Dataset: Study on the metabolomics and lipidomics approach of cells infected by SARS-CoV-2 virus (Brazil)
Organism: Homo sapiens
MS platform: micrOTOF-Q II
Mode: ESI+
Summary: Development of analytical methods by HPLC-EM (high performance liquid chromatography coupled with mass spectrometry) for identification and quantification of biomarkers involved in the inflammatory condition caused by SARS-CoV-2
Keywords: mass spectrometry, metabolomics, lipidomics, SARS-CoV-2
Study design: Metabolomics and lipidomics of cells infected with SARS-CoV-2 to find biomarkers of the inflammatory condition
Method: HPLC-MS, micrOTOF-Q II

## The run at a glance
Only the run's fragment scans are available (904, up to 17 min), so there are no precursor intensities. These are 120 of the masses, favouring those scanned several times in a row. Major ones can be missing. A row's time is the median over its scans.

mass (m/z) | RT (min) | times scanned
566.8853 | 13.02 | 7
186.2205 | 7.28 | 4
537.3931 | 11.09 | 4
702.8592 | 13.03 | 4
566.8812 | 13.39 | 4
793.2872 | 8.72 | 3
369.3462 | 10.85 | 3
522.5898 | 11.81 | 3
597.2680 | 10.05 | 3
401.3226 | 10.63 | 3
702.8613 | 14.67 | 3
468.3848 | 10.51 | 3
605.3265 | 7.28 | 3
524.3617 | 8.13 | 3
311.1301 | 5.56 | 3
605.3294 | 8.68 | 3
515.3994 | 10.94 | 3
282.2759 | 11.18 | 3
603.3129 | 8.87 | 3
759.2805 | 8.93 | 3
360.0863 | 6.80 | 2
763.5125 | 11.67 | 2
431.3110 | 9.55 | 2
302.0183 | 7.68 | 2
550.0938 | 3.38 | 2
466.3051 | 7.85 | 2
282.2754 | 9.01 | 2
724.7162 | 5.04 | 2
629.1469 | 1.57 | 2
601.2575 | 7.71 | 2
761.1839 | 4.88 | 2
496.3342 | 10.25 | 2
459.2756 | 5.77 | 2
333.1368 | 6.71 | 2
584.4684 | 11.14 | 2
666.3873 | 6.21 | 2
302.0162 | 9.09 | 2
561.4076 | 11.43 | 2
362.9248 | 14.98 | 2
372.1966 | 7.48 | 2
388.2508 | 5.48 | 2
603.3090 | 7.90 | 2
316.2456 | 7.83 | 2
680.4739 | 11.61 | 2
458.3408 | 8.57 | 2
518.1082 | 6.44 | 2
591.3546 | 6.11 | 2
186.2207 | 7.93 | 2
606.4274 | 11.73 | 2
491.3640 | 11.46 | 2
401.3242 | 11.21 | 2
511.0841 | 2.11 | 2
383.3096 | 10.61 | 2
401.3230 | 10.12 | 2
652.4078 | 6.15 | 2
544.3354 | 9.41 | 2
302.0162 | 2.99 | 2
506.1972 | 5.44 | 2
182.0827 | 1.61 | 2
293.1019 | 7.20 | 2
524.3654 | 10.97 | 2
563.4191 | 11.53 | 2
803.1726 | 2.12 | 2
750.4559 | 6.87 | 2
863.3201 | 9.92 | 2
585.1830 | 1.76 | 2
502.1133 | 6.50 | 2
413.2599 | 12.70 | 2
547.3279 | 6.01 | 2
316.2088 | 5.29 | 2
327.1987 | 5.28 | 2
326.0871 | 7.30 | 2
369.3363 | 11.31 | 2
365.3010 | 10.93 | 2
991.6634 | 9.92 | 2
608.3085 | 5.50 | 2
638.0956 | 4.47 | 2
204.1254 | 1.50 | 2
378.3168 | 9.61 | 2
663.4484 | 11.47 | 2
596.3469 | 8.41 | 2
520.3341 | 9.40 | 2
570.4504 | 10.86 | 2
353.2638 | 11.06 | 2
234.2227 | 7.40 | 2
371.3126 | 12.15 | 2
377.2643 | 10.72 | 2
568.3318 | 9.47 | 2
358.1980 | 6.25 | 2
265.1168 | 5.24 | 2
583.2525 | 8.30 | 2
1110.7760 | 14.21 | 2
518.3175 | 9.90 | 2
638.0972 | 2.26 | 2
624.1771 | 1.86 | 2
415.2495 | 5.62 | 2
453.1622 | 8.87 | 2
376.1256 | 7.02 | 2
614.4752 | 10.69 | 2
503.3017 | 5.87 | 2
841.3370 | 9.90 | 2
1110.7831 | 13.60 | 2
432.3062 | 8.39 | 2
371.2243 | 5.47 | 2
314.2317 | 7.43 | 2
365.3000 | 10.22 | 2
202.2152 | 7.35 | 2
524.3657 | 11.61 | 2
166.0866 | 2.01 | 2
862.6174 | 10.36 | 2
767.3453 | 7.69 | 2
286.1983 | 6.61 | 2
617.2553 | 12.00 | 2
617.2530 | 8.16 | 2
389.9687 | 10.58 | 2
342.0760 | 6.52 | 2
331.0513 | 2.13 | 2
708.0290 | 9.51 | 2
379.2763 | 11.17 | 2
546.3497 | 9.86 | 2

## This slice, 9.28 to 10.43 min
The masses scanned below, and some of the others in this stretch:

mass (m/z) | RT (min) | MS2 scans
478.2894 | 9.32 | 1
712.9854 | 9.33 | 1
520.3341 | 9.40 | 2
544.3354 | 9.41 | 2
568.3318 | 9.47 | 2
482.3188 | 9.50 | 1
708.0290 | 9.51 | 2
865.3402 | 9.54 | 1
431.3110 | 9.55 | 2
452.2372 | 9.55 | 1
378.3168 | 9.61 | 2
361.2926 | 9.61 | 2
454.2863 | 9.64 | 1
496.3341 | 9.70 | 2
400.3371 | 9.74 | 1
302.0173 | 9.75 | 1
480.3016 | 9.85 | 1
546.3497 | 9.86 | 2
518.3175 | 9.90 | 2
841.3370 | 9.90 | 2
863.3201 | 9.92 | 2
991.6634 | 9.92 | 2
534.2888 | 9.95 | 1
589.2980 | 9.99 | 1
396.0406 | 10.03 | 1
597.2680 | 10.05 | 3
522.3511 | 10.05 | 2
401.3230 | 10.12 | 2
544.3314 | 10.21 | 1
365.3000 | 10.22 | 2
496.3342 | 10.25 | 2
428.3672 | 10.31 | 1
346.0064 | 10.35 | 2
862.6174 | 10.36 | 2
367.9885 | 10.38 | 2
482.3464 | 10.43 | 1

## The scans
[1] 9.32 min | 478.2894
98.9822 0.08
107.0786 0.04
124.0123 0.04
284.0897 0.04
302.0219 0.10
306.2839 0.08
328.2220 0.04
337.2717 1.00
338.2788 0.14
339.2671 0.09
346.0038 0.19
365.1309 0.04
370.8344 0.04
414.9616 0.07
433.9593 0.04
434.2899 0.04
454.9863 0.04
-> LPE 18:2, C23H44NO7P, [M+H]+; lysophosphatidylethanolamine by its class-specific fragments. The chain is known only by its carbons and double bonds.

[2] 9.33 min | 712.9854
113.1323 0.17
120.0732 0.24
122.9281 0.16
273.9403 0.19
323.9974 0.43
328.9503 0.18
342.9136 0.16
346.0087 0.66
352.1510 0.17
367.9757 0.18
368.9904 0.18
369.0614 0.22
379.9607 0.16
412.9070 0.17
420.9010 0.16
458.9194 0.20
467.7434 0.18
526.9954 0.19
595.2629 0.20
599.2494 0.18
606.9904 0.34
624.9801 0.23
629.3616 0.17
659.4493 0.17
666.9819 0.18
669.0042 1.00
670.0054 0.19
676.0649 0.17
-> Mass differences fit CH2O2 to 666.9819. Fragments with one fitting formula: 113.1323 C8H17+.

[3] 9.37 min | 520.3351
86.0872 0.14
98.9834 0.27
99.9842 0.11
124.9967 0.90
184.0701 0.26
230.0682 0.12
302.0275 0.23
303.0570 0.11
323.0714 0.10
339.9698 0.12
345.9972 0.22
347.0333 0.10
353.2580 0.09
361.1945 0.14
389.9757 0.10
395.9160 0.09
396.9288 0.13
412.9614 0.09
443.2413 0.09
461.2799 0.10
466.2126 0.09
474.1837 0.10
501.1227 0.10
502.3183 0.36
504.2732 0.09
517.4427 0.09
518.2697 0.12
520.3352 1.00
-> Best ion formula, uncertain: C26H51NO7P+.

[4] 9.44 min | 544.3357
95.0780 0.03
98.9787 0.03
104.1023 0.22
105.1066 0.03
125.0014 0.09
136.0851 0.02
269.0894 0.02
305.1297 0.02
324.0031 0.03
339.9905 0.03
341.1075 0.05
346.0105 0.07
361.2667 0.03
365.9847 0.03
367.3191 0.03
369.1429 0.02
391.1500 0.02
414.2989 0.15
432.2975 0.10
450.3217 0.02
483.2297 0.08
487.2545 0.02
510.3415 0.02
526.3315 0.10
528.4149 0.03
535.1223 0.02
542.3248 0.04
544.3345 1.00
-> Best ion formula, uncertain: C28H51NO7P+.

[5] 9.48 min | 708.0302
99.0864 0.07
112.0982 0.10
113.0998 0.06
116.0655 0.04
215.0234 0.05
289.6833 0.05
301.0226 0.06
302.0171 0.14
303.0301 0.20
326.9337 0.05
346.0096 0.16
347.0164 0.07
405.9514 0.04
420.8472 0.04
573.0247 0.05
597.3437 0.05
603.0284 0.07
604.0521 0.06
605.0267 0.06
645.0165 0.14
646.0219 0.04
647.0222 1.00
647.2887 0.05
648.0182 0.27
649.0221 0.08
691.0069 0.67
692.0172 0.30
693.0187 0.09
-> Mass differences fit NH3 to 691.0069.

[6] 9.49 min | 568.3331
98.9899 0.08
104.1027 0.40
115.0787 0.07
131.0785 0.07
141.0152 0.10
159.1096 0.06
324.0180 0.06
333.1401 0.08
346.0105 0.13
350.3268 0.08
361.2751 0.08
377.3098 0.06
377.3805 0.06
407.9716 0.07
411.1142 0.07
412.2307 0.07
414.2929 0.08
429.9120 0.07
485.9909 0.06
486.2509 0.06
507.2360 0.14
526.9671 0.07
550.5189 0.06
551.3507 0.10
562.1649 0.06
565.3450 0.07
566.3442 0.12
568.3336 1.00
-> Best ion formula, uncertain: C30H51NO7P+. This scan alone may not settle the call.

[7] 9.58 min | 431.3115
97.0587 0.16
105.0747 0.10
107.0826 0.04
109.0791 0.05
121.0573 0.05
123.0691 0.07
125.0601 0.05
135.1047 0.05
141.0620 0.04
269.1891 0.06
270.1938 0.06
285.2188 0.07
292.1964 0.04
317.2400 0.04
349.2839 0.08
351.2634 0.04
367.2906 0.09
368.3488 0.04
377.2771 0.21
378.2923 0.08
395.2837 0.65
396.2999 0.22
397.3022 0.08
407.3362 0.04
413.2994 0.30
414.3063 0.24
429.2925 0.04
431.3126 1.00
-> Ion formula C27H43O4+; adduct and structure open. This scan alone may not settle the call.

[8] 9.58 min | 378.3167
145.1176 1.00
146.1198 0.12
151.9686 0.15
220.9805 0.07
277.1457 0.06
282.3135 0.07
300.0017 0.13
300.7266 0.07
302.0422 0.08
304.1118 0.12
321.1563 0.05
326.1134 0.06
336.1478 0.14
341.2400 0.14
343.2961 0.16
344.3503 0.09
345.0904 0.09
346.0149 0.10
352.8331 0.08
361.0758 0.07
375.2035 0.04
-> Best ion formula, uncertain: C20H44NO5+. This scan alone may not settle the call. Some main peaks are unassigned, so the spectrum may be mixed.

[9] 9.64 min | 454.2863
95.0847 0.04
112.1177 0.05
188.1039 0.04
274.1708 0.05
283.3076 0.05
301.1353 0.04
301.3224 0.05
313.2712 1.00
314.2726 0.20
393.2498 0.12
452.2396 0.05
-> Mass differences fit C2H8NO4P to 313.2712. Best ion formula, uncertain: C21H45NO7P+. Confidence 0.65.

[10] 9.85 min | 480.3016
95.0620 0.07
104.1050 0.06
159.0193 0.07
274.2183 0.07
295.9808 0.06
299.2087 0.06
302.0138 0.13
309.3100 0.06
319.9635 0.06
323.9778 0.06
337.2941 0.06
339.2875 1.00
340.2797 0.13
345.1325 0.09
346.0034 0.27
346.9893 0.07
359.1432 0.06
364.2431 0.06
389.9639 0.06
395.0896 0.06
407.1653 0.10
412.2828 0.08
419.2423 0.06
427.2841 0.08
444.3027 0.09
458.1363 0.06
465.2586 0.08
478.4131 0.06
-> Ion formula C23H47NO7P+; adduct and structure open. Confidence 0.95. Likely class: Glycerophospholipids. This scan alone may not settle the call.

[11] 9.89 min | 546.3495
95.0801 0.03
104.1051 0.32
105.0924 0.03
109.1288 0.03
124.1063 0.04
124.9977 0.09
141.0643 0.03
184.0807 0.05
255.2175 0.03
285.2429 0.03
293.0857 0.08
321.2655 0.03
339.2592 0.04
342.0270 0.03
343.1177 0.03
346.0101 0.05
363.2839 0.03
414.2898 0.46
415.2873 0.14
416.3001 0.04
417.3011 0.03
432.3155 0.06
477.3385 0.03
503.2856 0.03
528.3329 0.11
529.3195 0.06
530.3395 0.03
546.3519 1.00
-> Best ion formula, uncertain: C28H53NO7P+. This scan alone may not settle the call.

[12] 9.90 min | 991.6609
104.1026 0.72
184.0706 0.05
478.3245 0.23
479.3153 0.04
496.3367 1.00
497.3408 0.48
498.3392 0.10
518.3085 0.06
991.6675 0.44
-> Ion formula C48H101N2O14P2+; adduct and structure open. This scan alone may not settle the call. Confidence 0.95.

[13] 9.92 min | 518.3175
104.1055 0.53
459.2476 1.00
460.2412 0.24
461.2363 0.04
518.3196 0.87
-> Mass differences fit C3H9N to 459.2476. Tentatively the lipid LPC 16:0 (C24H50NO7P, [M+Na]+). Confidence 0.68.

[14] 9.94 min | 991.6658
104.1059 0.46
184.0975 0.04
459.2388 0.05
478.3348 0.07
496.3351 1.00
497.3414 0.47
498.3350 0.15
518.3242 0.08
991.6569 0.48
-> Elutes with scan 13, and together they fit one molecule, C24H50NO7P, as [M+Na]+ there and [2M+H]+ here. That would make the ion C48H101N2O14P2+.

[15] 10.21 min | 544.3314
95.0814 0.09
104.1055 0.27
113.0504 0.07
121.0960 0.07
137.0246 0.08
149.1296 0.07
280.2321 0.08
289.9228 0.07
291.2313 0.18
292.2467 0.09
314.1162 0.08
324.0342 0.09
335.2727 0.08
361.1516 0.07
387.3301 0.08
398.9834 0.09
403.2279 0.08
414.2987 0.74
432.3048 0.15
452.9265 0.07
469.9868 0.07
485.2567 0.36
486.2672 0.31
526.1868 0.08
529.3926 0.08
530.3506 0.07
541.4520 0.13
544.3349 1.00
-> Mass differences fit C3H9N to 485.2567. Tentatively the lipid LPC 18:1 (C26H52NO7P, [M+Na]+). This scan alone may not settle the call. Confidence 0.64.

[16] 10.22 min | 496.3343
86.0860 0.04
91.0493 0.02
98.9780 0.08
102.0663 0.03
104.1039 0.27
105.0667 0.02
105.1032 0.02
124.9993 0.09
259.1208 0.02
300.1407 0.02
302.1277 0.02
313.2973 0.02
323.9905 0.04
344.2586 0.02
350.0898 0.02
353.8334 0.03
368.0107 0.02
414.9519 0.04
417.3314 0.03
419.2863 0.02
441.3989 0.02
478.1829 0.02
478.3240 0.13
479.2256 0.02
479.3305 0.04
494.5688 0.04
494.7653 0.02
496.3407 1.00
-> Mass differences fit H2O to 478.3240. Best ion formula, uncertain: C24H51NO7P+.

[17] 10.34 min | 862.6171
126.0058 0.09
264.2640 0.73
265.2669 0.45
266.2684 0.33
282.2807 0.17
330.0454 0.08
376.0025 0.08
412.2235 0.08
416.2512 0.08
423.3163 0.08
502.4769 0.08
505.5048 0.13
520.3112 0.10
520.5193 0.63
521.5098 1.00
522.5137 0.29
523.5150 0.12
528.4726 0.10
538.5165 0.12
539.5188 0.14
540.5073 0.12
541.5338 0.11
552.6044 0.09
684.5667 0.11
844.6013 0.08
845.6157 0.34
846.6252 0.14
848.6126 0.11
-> Mass differences fit C12H20O10 to 538.5165. Ion formula C46H88NO13+; adduct and structure open.

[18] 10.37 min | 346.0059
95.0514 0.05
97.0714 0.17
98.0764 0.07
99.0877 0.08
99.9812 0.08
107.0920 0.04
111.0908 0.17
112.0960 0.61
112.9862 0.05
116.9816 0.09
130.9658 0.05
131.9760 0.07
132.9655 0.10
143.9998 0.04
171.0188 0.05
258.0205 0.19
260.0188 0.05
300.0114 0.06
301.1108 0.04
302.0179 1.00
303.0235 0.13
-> Mass differences fit CO2 to 302.0179. Fragments with one fitting formula: 111.0908 C6H11N2+.

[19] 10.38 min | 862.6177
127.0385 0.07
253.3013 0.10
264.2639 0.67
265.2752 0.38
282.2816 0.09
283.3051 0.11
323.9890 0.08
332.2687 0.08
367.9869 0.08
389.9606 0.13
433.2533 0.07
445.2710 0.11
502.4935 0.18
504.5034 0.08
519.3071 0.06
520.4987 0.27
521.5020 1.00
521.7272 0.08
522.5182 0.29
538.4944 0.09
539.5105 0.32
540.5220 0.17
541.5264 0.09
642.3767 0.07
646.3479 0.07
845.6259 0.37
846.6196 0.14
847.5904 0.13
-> Ion formula C46H88NO13+; adduct and structure open.

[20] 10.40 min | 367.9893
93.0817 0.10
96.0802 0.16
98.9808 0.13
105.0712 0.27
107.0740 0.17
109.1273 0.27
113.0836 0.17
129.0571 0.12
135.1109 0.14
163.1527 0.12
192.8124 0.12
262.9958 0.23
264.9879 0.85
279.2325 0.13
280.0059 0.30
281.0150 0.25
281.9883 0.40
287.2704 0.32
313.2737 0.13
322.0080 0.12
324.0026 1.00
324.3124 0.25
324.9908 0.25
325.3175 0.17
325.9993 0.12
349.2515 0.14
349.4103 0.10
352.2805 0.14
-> Mass differences fit CO2 to 324.0026, C3H2O3 to 281.9883. Fragments with one fitting formula: 135.1109 C5H15N2O2+, 96.0802 C6H10N+.

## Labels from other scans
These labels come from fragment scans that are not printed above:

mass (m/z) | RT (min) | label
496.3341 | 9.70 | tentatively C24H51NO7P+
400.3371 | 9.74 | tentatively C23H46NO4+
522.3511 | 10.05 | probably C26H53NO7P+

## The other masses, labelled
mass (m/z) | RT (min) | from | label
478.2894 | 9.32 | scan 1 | LPE 18:2, C23H44NO7P [M+H]+
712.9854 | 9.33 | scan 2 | not assigned
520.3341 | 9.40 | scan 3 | tentatively C26H51NO7P+
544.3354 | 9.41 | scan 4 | tentatively C28H51NO7P+
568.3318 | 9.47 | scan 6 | tentatively C30H51NO7P+
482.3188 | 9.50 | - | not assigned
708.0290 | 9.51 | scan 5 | not assigned
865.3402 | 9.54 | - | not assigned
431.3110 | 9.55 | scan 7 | probably C27H43O4+
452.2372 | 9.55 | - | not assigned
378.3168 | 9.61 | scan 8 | tentatively C20H44NO5+ (the spectrum may be mixed)
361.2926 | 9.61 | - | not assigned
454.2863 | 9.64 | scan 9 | tentatively C21H45NO7P+
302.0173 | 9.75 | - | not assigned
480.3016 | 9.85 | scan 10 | probably C23H47NO7P+
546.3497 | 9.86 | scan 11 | tentatively C28H53NO7P+
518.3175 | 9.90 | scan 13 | tentatively LPC 16:0, C24H50NO7P [M+Na]+
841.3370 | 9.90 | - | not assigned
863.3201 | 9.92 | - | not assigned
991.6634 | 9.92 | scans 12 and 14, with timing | probably [2M+H]+ of the molecule that gives 518.3175 (tentatively LPC 16:0)
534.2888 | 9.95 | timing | probably [M+K]+ of the molecule that gives 518.3175 (tentatively LPC 16:0)
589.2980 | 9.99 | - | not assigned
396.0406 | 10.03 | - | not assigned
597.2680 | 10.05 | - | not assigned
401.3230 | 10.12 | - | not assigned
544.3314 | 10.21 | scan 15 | tentatively LPC 18:1, C26H52NO7P [M+Na]+
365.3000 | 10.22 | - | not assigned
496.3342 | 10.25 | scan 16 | tentatively C24H51NO7P+
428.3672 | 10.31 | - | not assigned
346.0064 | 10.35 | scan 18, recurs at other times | not assigned (perhaps background, or a peak's tail)
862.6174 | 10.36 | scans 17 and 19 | probably C46H88NO13+
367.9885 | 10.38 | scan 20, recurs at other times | not assigned (perhaps background, or a peak's tail)
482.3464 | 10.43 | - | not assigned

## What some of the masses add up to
- At 9.90 min, 3 masses probably come from one molecule, tentatively LPC 16:0 (C24H50NO7P): 518.3175 [M+Na]+, 534.2888 [M+K]+ and 991.6634 [2M+H]+.